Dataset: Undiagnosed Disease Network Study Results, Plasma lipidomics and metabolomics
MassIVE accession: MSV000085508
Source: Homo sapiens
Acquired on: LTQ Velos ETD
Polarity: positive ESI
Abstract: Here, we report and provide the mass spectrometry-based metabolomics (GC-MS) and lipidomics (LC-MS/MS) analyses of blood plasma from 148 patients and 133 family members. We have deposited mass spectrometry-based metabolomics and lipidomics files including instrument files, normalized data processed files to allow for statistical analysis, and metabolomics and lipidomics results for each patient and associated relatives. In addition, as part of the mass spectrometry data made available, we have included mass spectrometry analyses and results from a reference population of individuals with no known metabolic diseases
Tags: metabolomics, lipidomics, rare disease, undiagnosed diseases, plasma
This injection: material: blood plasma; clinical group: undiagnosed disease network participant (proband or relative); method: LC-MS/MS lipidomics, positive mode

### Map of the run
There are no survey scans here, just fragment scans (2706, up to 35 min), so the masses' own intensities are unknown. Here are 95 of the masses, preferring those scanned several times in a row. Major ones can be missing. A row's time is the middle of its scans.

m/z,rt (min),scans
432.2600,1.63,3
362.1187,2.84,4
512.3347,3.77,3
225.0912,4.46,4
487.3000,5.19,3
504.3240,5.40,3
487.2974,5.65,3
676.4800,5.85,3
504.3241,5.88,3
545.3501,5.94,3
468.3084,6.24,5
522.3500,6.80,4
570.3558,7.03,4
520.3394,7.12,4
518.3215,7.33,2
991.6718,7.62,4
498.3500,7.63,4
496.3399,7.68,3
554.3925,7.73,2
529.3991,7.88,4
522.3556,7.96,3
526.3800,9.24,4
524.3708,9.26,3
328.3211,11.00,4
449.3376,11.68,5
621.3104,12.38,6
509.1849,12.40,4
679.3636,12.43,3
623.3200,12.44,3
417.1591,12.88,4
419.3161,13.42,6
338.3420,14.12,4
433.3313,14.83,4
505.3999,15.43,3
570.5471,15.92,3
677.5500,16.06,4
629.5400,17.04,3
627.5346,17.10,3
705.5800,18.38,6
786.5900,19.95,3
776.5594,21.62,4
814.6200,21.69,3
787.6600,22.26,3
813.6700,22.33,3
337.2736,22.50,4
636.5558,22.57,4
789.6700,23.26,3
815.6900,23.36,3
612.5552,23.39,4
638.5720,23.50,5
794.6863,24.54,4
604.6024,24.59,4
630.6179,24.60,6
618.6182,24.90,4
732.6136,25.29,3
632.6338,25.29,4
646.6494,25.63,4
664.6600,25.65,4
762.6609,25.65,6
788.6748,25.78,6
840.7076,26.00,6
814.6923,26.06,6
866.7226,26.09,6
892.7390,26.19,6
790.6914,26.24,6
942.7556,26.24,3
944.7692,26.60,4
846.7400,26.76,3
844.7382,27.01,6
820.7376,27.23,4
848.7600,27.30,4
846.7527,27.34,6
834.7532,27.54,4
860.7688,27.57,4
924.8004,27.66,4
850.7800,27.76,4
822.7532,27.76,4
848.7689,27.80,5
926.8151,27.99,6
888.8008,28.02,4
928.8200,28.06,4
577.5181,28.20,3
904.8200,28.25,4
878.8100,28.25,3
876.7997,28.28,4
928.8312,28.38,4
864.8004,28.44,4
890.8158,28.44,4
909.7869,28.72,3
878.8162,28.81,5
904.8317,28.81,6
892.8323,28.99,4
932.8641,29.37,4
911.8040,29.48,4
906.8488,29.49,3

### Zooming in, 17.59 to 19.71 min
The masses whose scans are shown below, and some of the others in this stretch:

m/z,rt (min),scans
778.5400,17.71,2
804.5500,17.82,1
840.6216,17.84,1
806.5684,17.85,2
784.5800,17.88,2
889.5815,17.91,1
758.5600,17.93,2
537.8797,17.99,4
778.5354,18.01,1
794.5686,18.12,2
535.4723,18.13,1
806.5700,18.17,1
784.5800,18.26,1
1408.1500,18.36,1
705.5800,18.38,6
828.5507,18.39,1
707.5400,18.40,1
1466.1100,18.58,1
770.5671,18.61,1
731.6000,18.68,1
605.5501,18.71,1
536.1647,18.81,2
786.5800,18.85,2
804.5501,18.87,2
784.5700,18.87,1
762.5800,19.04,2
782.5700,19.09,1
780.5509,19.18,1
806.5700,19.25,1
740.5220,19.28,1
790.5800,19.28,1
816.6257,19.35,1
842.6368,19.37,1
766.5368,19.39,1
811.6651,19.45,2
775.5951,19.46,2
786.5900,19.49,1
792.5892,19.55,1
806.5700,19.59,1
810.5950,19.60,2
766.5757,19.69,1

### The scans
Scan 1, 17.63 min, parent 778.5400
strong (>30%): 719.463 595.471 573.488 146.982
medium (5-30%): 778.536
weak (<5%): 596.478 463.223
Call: Ion formula probably C42H78NNaO8P+. Estimated probability 0.51.
Peaks: 146.982 C2H5NaO4P+ | 719.463 C39H69NaO8P+ loss of C3H9N | 778.536 C42H78NNaO8P+ precursor

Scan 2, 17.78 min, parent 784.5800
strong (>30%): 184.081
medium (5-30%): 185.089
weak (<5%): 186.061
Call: Ion formula probably C44H83NO8P+. This scan alone may not settle the call.

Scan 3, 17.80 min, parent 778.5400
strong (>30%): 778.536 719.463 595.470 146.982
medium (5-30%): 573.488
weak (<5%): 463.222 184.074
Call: Ion formula probably C42H78NNaO8P+. Estimated probability 0.51.
Peaks: 146.982 C2H5NaO4P+ | 719.463 C39H69NaO8P+ loss of C3H9N | 778.536 C42H78NNaO8P+ precursor

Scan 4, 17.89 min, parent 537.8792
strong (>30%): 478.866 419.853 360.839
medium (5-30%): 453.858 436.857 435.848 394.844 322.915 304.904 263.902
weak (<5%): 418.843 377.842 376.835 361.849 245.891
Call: Likely inorganic or metal-containing ion. Estimated probability 0.80.

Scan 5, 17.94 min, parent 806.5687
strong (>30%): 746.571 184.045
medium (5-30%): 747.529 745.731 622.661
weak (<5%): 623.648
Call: Ion formula probably C46H81NO8P+. This scan alone may not settle the call.

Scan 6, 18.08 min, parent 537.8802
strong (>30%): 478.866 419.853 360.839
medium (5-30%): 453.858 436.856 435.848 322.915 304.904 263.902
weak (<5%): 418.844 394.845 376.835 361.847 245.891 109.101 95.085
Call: Likely inorganic or metal-containing ion. Estimated probability 0.80.

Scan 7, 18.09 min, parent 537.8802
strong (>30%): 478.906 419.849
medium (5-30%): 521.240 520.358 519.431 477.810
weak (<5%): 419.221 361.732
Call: Likely inorganic or metal-containing ion. This scan alone may not settle the call. Estimated probability 0.78.

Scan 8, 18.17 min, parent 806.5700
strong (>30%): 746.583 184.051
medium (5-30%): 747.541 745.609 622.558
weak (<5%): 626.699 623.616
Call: Ion formula probably C46H81NO8P+.

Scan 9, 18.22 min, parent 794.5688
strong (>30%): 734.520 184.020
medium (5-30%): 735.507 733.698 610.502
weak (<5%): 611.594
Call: Ion formula probably C45H81NO8P+. This scan alone may not settle the call.

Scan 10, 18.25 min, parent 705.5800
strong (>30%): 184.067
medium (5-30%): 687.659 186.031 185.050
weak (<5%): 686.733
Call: Ion formula probably C40H82O7P+. This scan alone may not settle the call. Much of the strong signal is not assigned to this ion.

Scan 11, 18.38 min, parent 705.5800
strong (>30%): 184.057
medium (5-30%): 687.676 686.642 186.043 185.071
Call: Ion formula probably C40H82O7P+. This scan alone may not settle the call.

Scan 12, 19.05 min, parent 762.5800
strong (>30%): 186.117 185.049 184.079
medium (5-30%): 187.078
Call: Ion formula probably C45H81NO6P+. Much of the strong signal is not assigned to this ion.

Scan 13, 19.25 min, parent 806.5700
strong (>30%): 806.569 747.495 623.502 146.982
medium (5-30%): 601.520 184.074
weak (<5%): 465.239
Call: Likely the lipid PC 36:3 (C44H82NO8P, [M+Na]+). Estimated probability 0.84.
Peaks: 146.982 C2H5NaO4P+ | 601.520 C39H69O4+ | 747.495 C41H73NaO8P+ loss of C3H9N | 806.569 C44H82NNaO8P+ precursor

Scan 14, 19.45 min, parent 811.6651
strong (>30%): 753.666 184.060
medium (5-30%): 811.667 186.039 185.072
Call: Tentatively the lipid SM 42:3;O2 (C47H91N2O6P, [M+H]+). This scan alone may not settle the call. Estimated probability 0.64.
Peaks: 753.666 C45H90N2O4P+ loss of C2H2O2 | 811.667 C47H92N2O6P+ precursor

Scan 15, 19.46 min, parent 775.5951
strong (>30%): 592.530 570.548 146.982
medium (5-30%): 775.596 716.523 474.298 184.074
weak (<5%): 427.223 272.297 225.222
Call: Ion formula probably C42H84N2O8P+. This scan alone may not settle the call. Estimated probability 0.75.
Peaks: 184.074 C5H15NO4P+ | 474.298 C24H45NO6P+ | 592.530 C37H70NO4+ | 716.523 C39H75NO8P+ loss of C3H9N | 775.596 C42H84N2O8P+ precursor

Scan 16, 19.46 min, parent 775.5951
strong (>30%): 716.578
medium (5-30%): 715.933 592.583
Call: Ion formula probably C42H84N2O8P+. This scan alone may not settle the call.

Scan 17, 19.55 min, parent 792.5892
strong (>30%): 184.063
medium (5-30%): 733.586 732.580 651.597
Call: Ion formula probably C46H83NO7P+.

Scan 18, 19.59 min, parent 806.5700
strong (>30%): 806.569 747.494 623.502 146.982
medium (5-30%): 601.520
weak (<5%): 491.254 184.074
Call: Likely the lipid PC 36:3 (C44H82NO8P, [M+Na]+). Estimated probability 0.83.
Peaks: 146.982 C2H5NaO4P+ | 747.494 C41H73NaO8P+ loss of C3H9N | 806.569 C44H82NNaO8P+ precursor

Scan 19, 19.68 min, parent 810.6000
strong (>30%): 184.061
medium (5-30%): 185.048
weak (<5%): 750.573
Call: Likely the lipid PC 38:4 (C46H84NO8P, [M+H]+). Estimated probability 0.82.
Peaks: 184.061 C8H10NO4+ | 185.048 C11H7NO2+•

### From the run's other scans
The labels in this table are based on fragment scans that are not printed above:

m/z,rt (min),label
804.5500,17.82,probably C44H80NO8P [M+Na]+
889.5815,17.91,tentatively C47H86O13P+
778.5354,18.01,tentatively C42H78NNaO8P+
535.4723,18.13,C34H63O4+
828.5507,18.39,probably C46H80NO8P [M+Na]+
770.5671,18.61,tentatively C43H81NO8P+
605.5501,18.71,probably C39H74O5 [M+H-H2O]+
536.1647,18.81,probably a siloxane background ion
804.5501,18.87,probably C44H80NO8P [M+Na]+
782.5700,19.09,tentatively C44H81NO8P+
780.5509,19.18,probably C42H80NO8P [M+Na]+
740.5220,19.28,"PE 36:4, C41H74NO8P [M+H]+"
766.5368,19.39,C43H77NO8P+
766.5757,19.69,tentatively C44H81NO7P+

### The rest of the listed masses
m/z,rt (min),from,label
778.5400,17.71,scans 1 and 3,tentatively C42H78NNaO8P+
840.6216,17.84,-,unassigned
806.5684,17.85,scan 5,tentatively C46H81NO8P+
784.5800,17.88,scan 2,tentatively C44H83NO8P+
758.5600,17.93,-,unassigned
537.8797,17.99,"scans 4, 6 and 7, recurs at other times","probably an inorganic or metal-containing ion (perhaps background, or a peak's tail)"
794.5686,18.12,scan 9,tentatively C45H81NO8P+
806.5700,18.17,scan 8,tentatively C46H81NO8P+
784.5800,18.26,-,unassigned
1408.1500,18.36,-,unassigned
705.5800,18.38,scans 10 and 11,tentatively C40H82O7P+ (the spectrum may be mixed)
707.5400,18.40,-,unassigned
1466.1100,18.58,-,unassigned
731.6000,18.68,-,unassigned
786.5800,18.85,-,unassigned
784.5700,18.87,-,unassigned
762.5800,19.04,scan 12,tentatively C45H81NO6P+ (the spectrum may be mixed)
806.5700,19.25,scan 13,"likely PC 36:3, C44H82NO8P [M+Na]+"
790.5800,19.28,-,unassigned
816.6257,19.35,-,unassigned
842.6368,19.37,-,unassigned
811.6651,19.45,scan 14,"tentatively SM 42:3;O2, C47H91N2O6P [M+H]+"
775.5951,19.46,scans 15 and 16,tentatively C42H84N2O8P+
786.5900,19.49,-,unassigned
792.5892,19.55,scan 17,tentatively C46H83NO7P+
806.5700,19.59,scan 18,"likely PC 36:3, C44H82NO8P [M+Na]+"
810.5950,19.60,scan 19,"likely PC 38:4, C46H84NO8P [M+H]+"